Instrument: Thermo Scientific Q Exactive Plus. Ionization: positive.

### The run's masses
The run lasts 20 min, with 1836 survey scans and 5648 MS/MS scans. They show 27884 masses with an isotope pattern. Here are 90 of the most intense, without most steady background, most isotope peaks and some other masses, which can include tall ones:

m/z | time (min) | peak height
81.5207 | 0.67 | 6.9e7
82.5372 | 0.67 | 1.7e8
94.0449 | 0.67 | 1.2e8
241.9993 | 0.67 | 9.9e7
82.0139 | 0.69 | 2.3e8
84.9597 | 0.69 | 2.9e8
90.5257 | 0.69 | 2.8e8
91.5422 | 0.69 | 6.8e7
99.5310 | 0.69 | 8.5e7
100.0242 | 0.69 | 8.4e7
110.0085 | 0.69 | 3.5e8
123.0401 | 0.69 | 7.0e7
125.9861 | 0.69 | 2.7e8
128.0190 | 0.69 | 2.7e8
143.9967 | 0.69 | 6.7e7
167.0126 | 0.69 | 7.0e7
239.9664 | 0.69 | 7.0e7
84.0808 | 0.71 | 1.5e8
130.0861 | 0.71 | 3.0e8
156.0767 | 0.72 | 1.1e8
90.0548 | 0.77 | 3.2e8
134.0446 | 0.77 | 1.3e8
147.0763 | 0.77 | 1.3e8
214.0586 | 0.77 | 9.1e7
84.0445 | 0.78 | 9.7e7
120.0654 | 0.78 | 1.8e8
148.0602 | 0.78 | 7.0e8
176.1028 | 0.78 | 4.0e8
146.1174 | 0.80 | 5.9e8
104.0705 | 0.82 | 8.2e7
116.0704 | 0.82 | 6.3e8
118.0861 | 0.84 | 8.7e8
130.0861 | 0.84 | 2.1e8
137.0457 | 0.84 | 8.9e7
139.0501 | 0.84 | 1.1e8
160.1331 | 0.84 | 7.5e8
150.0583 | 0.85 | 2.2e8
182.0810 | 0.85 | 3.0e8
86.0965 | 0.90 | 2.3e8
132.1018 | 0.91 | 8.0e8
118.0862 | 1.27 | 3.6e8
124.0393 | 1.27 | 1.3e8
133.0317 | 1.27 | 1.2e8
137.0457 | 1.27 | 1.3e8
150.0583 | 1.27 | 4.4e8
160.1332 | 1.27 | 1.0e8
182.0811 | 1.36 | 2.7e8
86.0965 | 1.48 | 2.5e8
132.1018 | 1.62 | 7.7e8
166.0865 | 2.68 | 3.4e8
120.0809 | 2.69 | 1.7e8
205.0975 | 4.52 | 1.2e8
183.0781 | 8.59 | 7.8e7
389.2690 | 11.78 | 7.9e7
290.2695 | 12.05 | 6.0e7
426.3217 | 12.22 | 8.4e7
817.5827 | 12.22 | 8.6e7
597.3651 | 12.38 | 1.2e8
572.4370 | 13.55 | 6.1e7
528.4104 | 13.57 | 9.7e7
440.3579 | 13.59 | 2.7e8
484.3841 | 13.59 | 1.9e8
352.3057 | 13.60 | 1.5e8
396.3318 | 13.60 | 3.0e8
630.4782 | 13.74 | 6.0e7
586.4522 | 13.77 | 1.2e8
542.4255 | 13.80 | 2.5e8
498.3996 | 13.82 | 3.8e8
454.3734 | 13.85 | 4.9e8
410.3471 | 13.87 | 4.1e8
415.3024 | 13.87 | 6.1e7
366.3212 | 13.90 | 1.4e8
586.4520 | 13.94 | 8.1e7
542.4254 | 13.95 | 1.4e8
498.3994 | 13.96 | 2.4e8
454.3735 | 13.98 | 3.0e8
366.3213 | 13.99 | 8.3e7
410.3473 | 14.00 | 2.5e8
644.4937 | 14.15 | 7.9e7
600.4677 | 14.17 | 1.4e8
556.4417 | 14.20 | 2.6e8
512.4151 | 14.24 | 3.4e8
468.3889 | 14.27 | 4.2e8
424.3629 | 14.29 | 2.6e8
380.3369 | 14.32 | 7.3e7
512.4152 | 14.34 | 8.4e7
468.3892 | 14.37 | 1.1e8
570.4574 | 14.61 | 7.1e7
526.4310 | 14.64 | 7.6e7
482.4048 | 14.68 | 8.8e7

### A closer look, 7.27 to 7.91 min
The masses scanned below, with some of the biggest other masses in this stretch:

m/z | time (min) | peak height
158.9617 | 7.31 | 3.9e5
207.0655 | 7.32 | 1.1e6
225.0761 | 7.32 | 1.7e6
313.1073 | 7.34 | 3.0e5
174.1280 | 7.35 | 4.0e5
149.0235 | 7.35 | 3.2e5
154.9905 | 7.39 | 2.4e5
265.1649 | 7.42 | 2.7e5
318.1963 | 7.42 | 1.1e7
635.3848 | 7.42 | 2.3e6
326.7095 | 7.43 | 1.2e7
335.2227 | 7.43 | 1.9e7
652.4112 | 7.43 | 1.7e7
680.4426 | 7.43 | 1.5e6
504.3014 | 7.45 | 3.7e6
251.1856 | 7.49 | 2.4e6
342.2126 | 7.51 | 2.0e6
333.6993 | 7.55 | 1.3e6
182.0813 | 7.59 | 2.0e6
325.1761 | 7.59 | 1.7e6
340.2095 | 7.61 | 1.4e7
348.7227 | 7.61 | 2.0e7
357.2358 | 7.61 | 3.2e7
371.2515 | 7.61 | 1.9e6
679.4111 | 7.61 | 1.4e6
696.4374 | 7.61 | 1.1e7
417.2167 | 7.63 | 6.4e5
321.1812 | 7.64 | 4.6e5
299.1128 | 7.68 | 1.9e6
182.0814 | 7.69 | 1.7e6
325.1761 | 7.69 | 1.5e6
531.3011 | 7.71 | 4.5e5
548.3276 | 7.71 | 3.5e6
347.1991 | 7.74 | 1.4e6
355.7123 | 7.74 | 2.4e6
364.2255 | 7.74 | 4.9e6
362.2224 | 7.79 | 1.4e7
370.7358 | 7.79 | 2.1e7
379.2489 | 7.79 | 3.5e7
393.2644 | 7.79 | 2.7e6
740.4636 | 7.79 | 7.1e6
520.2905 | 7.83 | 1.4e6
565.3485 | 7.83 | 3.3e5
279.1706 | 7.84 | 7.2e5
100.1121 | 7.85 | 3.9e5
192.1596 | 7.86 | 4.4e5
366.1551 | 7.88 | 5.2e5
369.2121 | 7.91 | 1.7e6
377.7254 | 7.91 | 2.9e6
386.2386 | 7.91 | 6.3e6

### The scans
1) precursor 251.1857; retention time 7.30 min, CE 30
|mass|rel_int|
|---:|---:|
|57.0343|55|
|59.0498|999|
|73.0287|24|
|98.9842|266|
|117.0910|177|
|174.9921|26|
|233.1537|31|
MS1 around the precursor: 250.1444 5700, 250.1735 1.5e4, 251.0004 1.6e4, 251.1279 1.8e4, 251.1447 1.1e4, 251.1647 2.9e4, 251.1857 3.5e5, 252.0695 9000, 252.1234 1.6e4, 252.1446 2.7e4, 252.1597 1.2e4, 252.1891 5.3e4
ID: Tentatively Tetrapropylene glycol, CC(O)COC(C)COC(C)COC(C)CO (C12H26O5, [M+H]+). (p = 0.52).
Fragment ions:
- 117.0910 C6H13O2+
- 59.0498 C3H7O+
- 57.0343 C3H5O+
Ranked candidates for C12H26O5 [M+H]+:
- Tetrapropylene glycol, CC(O)COC(C)COC(C)COC(C)CO 0.52
- CC(O)COCC(C)OC(C)COCC(C)O 0.07
- 1-[2-[2-(2-hydroxypropoxy)propoxy]propoxy]propan-2-ol, CC(O)COCC(C)OCC(C)OCC(C)O 0.06
- 3-[3-[3-(3-hydroxypropoxy)propoxy]propoxy]propan-1-ol, OCCCOCCCOCCCOCCCO 0.04
- something else 0.31

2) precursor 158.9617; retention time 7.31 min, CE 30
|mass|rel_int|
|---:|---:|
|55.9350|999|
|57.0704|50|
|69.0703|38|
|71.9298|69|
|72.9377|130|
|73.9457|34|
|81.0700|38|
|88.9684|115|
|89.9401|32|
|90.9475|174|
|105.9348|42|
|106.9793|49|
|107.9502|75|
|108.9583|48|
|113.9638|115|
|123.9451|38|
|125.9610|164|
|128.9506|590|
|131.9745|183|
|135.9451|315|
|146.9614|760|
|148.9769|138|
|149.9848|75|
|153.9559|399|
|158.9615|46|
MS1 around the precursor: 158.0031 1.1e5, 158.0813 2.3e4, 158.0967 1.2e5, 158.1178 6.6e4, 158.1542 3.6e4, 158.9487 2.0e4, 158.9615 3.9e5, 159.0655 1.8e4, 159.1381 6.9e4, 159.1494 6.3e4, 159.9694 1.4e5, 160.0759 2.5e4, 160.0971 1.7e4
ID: Reads as salt cluster ion. (p = 0.80)

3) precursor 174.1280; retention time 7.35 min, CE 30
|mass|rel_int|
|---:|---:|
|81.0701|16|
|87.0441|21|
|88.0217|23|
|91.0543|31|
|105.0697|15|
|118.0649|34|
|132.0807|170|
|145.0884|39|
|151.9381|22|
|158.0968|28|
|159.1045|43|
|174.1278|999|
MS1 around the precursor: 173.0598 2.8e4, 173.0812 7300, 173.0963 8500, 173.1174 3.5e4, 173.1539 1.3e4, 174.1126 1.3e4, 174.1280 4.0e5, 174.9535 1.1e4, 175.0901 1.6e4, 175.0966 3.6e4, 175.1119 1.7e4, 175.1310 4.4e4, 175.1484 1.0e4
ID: Tentatively 2,2,4-Trimethyl-1,2-dihydroquinoline, CC1=CC(C)(C)Nc2ccccc21 (C12H15N, [M+H]+). (p = 0.64).
Fragment ions:
- 174.1278 precursor
- 159.1045 C11H13N+•
- 158.0968 C11H12N+
- 145.0884 C10H11N+•
- 132.0807 C9H10N+
- 118.0649 C8H8N+
- 105.0697 C8H9+
- 91.0543 C7H7+
- 81.0701 C6H9+
Ranked candidates for C12H15N [M+H]+:
- 2,2,4-Trimethyl-1,2-dihydroquinoline, CC1=CC(C)(C)Nc2ccccc21 0.64
- something else 0.36

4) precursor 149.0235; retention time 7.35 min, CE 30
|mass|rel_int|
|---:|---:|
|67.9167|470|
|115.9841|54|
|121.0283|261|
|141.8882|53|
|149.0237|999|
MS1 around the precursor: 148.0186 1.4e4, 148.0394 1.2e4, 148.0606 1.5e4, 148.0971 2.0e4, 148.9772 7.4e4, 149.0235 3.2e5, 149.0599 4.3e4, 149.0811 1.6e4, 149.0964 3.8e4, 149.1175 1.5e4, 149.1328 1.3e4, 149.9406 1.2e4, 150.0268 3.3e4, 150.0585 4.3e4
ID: Ion formula probably C8H5O3+.

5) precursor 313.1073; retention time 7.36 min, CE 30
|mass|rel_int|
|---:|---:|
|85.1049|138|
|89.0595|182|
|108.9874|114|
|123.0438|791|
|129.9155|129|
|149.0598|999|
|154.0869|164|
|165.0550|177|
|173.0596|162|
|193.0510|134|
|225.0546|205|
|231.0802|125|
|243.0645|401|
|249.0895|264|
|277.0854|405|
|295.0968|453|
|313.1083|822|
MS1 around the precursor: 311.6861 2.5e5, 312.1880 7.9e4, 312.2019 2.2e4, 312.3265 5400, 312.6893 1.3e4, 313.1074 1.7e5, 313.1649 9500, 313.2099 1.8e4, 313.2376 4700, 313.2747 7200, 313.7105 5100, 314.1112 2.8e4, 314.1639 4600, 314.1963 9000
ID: Ion formula C18H17O5+; adduct and structure open. (p = 0.91).
Fragment ions:
- 313.1083 precursor
- 295.0968 C18H15O4+
- 277.0854 C18H13O3+
- 243.0645 C14H11O4+
- 231.0802 C17H11O+
- 225.0546 C14H9O3+
- 173.0596 C11H9O2+
- 165.0550 C9H9O3+
- 149.0598 C9H9O2+
- 123.0438 C7H7O2+

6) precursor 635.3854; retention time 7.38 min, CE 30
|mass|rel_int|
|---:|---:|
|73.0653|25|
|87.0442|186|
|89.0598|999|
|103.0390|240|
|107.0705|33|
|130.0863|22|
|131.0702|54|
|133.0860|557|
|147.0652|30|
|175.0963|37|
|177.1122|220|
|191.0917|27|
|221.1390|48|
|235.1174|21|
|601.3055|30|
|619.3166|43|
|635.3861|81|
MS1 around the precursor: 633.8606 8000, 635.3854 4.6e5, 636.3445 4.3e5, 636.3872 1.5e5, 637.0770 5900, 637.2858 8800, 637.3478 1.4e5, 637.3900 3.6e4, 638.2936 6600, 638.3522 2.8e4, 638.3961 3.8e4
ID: Ion formula C28H59O15+; adduct and structure open. (p = 1.00).
Fragment ions:
- 635.3861 precursor
- 221.1390 C10H21O5+
- 177.1122 C8H17O4+
- 133.0860 C6H13O3+
- 131.0702 C6H11O3+
- 103.0390 C4H7O3+
- 89.0598 C4H9O2+
- 87.0442 C4H7O2+

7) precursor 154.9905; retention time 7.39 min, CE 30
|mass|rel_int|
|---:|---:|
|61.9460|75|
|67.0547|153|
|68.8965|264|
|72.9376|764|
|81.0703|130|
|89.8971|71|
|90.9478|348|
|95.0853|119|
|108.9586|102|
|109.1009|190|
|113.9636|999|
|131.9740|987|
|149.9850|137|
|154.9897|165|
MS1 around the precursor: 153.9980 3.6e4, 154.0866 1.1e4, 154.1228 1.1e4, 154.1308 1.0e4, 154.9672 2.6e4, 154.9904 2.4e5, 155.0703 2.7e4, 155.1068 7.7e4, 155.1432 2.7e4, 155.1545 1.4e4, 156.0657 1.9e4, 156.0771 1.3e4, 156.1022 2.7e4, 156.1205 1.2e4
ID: Reads as inorganic or metal-containing ion. (p = 0.80)

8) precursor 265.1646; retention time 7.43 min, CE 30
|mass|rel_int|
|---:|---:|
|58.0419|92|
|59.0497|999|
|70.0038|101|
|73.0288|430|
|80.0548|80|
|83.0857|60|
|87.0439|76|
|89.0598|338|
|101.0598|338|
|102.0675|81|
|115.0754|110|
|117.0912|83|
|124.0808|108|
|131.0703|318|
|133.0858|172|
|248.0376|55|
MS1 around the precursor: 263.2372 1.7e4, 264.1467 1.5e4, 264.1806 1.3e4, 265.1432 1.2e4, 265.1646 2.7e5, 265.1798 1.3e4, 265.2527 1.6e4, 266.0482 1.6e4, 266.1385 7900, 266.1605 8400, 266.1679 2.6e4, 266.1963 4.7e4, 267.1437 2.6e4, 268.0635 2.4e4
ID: Tentatively 18-Crown-6, C1COCCOCCOCCOCCOCCO1 (C12H24O6, [M+H]+). (p = 0.60).
Fragment ions:
- 133.0858 C6H13O3+
- 131.0703 C6H11O3+
- 117.0912 C6H13O2+
- 115.0754 C6H11O2+
- 101.0598 C5H9O2+
- 89.0598 C4H9O2+
- 87.0439 C4H7O2+
- 83.0857 C6H11+
- 73.0288 C3H5O2+
- 59.0497 C3H7O+
Ranked candidates for C12H24O6 [M+H]+:
- 18-Crown-6, C1COCCOCCOCCOCCOCCO1 0.60
- 1,3,6,9,12,15-hexaoxacyclooctadecane, C1COCCOCCOCCOCCOCOC1 0.12
- something else 0.28

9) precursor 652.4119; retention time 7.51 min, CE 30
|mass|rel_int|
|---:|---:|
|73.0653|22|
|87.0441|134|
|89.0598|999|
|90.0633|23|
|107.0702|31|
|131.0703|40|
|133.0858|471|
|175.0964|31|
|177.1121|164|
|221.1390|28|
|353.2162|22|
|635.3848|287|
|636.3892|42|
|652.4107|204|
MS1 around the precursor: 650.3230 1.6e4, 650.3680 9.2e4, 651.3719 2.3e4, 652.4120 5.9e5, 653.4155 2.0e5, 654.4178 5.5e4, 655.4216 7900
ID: Level 3: C28H58O15 | [M+NH4]+ | HO-PEG14-OH or isomer | O(CCOCCO)CCOCCOCCOCCOCCOCCOCCOCCOCCOCCOCCOCCO.
Fragment ions:
- 652.4107 precursor
- 635.3848 C28H59O15+
- 353.2162 C16H33O8+
- 221.1390 C10H21O5+
- 177.1121 C8H17O4+
- 175.0964 C8H15O4+
- 133.0858 C6H13O3+
- 131.0703 C6H11O3+
- 89.0598 C4H9O2+
- 87.0441 C4H7O2+
- 73.0653 C4H9O+

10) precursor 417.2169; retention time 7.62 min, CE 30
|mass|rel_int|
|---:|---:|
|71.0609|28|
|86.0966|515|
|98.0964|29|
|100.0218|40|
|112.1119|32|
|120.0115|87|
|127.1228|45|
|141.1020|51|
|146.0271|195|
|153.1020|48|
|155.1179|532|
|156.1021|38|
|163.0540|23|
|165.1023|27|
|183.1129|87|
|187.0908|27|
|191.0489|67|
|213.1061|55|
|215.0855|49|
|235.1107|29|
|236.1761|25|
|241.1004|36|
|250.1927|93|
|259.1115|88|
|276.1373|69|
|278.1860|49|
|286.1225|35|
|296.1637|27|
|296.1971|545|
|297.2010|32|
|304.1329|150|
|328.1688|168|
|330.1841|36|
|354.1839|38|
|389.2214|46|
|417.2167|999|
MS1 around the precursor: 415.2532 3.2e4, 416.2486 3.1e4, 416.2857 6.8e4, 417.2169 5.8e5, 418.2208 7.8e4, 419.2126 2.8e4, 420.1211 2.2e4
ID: Ion formula C18H33N4O5S+; adduct and structure open. (p = 0.99).
Fragment ions:
- 417.2167 precursor
- 389.2214 C17H33N4O4S+
- 354.1839 C17H28N3O3S+
- 330.1841 C15H28N3O3S+
- 328.1688 C15H26N3O3S+
- 304.1329 C12H22N3O4S+
- 296.1971 C15H26N3O3+
- 296.1637 C11H26N3O4S+
- 286.1225 C12H20N3O3S+
- 278.1860 C15H24N3O2+
- 276.1373 C11H22N3O3S+
- 259.1115 C11H19N2O3S+
- 241.1004 C11H17N2O2S+
- 236.1761 C13H22N3O+
- 235.1107 C9H19N2O3S+
- 213.1061 C10H17N2OS+
- 187.0908 C8H15N2OS+
- 183.1129 C9H15N2O2+
- 165.1023 C9H13N2O+
- 156.1021 C8H14NO2+
- 155.1179 C8H15N2O+
- 153.1020 C8H13N2O+
- 146.0271 C5H8NO2S+
- 141.1020 C7H13N2O+
- 127.1228 C7H15N2+
- 120.0115 C3H6NO2S+
- 112.1119 C7H14N+
- 100.0218 C4H6NS+
- 98.0964 C6H12N+
- 86.0966 C5H12N+
- 71.0609 C3H7N2+

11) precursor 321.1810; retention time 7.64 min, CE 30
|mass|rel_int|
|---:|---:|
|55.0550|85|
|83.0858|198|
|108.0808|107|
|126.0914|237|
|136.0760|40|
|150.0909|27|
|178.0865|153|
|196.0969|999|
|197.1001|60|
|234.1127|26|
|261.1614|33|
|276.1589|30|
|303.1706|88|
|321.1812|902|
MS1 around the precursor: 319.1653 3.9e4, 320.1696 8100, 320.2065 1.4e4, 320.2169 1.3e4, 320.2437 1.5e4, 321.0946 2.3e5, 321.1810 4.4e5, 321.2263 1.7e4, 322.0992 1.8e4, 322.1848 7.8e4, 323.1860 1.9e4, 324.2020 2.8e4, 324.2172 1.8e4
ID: Ion formula probably C17H25N2O4+. (p = 0.81).
Fragment ions:
- 321.1812 precursor
- 303.1706 C17H23N2O3+
- 196.0969 C10H14NO3+
- 178.0865 C10H12NO2+
- 126.0914 C7H12NO+
- 108.0808 C7H10N+
- 83.0858 C6H11+
- 55.0550 C4H7+

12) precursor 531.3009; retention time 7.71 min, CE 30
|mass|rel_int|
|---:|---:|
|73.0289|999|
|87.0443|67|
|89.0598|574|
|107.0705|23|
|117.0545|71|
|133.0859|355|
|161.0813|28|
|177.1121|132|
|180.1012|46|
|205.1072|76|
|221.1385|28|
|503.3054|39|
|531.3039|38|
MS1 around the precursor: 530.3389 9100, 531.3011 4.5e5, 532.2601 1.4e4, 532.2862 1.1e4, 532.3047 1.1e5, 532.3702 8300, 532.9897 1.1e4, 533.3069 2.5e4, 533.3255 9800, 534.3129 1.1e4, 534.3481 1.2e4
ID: Likely formula C23H46O13 ([M+H]+, ion C23H47O13+). (p = 0.96).
Fragment ions:
- 531.3039 precursor
- 205.1072 C9H17O5+
- 177.1121 C8H17O4+
- 133.0859 C6H13O3+
- 117.0545 C5H9O3+
- 89.0598 C4H9O2+
- 87.0443 C4H7O2+
- 73.0289 C3H5O2+
Ranked candidates for C23H46O13 [M+H]+:
- COC(=O)COCCOCCOCCOCCOCCOCCOCCOCCOCCOCCO 0.30
- O=C(O)CCOCCOCCOCCOCCOCCOCCOCCOCCOCCOCCO 0.27
- something else 0.43

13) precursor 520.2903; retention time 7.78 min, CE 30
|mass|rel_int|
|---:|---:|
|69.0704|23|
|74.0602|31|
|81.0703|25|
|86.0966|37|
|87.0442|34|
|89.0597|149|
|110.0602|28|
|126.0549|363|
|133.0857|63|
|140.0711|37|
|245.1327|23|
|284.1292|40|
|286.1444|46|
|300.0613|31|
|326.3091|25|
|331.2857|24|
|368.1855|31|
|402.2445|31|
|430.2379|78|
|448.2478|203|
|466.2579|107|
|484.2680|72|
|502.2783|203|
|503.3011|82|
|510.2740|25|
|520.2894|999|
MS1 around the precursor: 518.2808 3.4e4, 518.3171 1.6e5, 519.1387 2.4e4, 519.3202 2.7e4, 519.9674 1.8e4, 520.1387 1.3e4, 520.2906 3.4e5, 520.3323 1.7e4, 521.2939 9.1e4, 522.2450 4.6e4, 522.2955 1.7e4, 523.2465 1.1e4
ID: Ion C28H42NO8+; neutral C28H41NO8, RDBE 9; structure open.
Fragment ions:
- 520.2894 precursor
- 502.2783 C28H40NO7+
- 484.2680 C28H38NO6+
- 466.2579 C28H36NO5+
- 448.2478 C28H34NO4+
- 430.2379 C28H32NO3+
- 402.2445 C27H32NO2+
- 286.1444 C17H20NO3+
- 284.1292 C17H18NO3+
- 245.1327 C19H17+
- 140.0711 C7H10NO2+
- 126.0549 C6H8NO2+
- 110.0602 C6H8NO+
- 87.0442 C4H7O2+
- 86.0966 C5H12N+
- 81.0703 C6H9+
- 74.0602 C3H8NO+
- 69.0704 C5H9+

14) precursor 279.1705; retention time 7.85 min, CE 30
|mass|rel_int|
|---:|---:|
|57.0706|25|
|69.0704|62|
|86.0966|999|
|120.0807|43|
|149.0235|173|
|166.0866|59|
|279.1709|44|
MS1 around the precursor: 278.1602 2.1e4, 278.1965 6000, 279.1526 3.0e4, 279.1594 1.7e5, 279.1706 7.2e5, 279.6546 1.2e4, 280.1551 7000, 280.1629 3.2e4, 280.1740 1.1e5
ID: Likely formula C15H22N2O3 ([M+H]+, ion C15H23N2O3+). (p = 1.00). Class: Carboxylic acids and derivatives.
Fragment ions:
- 279.1709 precursor
- 166.0866 C9H12NO2+
- 149.0235 C8H5O3+
- 120.0807 C8H10N+
- 86.0966 C5H12N+
- 69.0704 C5H9+
Ranked candidates for C15H22N2O3 [M+H]+:
- H-Ile-Phe, CCC(C)C(N)C(=O)NC(Cc1ccccc1)C(=O)O 0.17
- H-Leu-Phe-OH, CC(C)CC(N)C(=O)NC(Cc1ccccc1)C(=O)O 0.06
- something else 0.77

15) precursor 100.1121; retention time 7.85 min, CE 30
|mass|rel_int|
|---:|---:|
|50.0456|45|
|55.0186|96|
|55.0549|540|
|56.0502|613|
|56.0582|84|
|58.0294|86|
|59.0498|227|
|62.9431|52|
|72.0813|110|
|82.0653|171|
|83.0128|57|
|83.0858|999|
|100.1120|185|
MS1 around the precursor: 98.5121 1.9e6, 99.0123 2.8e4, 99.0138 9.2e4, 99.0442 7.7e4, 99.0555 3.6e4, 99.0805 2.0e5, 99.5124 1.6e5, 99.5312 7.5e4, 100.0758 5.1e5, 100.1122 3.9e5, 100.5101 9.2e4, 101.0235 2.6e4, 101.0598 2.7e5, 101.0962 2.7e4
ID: Likely formula C6H13N ([M+H]+, ion C6H14N+). (p = 0.97).
Fragment ions:
- 100.1120 precursor
- 83.0858 C6H11+
- 72.0813 C4H10N+
- 56.0502 C3H6N+
- 55.0549 C4H7+
Ranked candidates for C6H13N [M+H]+:
- Cyclohexylamine, NC1CCCCC1 0.44
- something else 0.56

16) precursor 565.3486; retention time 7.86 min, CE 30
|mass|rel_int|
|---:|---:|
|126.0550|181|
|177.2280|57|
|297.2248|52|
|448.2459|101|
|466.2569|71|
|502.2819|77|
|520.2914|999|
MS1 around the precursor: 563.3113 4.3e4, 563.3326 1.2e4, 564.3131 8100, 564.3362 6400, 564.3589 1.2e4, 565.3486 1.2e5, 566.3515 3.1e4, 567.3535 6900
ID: Precursor loses C2H7N to 520.2914. By mass alone: 126.0550 C6H8NO2+. Tentative formulas, best first: C30H49N2O8+ 0.48. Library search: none.

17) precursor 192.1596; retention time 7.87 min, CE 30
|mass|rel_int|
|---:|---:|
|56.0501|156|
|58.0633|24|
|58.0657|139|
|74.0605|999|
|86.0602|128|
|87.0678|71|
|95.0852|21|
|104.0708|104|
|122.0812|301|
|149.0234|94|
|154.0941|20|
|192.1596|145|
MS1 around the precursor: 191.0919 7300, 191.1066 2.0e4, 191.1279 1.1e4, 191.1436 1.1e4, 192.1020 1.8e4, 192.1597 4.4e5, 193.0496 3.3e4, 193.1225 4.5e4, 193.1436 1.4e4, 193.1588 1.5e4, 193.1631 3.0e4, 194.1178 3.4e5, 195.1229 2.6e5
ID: Ion formula probably C9H22NO3+. (p = 0.83).
Fragment ions:
- 192.1596 precursor
- 122.0812 C4H12NO3+
- 104.0708 C4H10NO2+
- 86.0602 C4H8NO+
- 74.0605 C3H8NO+
- 58.0657 C3H8N+
- 56.0501 C3H6N+

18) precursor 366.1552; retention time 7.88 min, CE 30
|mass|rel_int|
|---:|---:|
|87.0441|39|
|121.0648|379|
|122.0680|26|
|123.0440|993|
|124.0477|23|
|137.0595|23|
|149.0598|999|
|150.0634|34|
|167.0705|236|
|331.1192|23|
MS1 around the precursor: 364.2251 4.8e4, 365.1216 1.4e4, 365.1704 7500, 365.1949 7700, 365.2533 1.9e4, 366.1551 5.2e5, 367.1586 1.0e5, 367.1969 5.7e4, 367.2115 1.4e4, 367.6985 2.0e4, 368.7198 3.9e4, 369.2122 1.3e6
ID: Likely formula C18H20O7 ([M+NH4]+, ion C18H24NO7+). (p = 0.93).
Fragment ions:
- 167.0705 C9H11O3+
- 149.0598 C9H9O2+
- 123.0440 C7H7O2+
- 121.0648 C8H9O+

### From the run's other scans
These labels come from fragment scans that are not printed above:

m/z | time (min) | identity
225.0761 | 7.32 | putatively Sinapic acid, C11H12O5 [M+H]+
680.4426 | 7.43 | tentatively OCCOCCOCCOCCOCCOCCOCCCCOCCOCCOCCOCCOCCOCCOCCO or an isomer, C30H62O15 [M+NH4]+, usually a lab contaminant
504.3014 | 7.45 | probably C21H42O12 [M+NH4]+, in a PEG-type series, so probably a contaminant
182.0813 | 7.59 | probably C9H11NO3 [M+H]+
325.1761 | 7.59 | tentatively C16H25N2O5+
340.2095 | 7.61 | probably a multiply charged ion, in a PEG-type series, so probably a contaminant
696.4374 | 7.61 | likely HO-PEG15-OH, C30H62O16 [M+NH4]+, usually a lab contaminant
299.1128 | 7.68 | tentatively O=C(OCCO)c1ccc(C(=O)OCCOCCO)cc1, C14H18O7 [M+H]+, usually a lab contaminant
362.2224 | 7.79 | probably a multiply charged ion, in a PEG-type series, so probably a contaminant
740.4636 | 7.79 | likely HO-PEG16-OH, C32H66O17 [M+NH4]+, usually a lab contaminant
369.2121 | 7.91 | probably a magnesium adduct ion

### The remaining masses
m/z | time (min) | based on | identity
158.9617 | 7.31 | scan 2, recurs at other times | probably a salt cluster ion (perhaps background, or a peak's tail)
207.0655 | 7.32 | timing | probably [M+H-H2O]+ of the molecule that gives 225.0761 (putatively Sinapic acid)
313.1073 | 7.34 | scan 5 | C18H17O5+
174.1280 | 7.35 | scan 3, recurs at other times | tentatively 2,2,4-Trimethyl-1,2-dihydroquinoline, C12H15N [M+H]+, usually a lab contaminant (perhaps background, or a peak's tail)
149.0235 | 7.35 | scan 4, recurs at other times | tentatively C8H5O3+ (perhaps background, or a peak's tail)
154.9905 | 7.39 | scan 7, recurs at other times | probably an inorganic or metal-containing ion (perhaps background, or a peak's tail)
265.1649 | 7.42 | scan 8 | tentatively 18-Crown-6, C12H24O6 [M+H]+, usually a lab contaminant
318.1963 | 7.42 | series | likely an ethoxylated polymer, in a series with steps of C2H4O
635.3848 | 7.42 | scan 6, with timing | probably [M+H]+ of the molecule that gives 652.4112 (tentatively HO-PEG14-OH or an isomer), usually a lab contaminant
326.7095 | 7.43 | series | likely an ethoxylated polymer, in a series with steps of C2H4O
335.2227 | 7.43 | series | likely an ethoxylated polymer, in a series with steps of C2H4O
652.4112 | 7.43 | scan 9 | tentatively HO-PEG14-OH or an isomer, C28H58O15 [M+NH4]+, usually a lab contaminant
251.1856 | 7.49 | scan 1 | tentatively Tetrapropylene glycol, C12H26O5 [M+H]+, usually a lab contaminant
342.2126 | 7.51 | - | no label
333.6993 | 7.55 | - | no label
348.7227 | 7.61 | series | likely an ethoxylated polymer, in a series with steps of C2H4O
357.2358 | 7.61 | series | likely an ethoxylated polymer, in a series with steps of C2H4O
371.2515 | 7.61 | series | likely an ethoxylated polymer, in a series with steps of C2H4O
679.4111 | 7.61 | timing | probably [M+H]+ of the molecule that gives 696.4374 (likely HO-PEG15-OH), usually a lab contaminant
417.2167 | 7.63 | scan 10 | C18H33N4O5S+
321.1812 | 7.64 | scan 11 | tentatively C17H25N2O4+
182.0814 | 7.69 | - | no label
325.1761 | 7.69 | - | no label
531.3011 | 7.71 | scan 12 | probably C23H46O13 [M+H]+
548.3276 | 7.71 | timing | probably [M+NH4]+ of the molecule that gives 531.3011 (C23H46O13)
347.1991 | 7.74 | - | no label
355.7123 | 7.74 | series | likely an ethoxylated polymer, in a series with steps of C2H4O
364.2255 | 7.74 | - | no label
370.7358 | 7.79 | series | likely an ethoxylated polymer, in a series with steps of C2H4O
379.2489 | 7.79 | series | likely an ethoxylated polymer, in a series with steps of C2H4O
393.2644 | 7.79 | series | likely an ethoxylated polymer, in a series with steps of C2H4O
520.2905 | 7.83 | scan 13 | C28H42NO8+
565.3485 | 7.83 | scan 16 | no label
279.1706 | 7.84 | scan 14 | probably C15H22N2O3 [M+H]+
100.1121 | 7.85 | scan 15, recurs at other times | probably C6H13N [M+H]+ (perhaps background, or a peak's tail)
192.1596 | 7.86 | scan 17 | tentatively C9H22NO3+
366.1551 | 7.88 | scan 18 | probably C18H20O7 [M+NH4]+
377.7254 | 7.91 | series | likely an ethoxylated polymer, in a series with steps of C2H4O
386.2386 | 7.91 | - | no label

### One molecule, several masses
- At 7.32 min, 2 masses probably come from one molecule, putatively Sinapic acid (C11H12O5): 225.0761 [M+H]+ and 207.0655 [M+H-H2O]+.
- At 7.43 min, 2 masses probably come from one molecule, tentatively HO-PEG14-OH or an isomer (C28H58O15), usually a lab contaminant: 652.4112 [M+NH4]+ and 635.3848 [M+H]+.
- At 7.61 min, 2 masses probably come from one molecule, likely HO-PEG15-OH (C30H62O16), usually a lab contaminant: 696.4374 [M+NH4]+ and 679.4111 [M+H]+.
- At 7.71 min, 2 masses probably come from one molecule, C23H46O13: 531.3011 [M+H]+ and 548.3276 [M+NH4]+.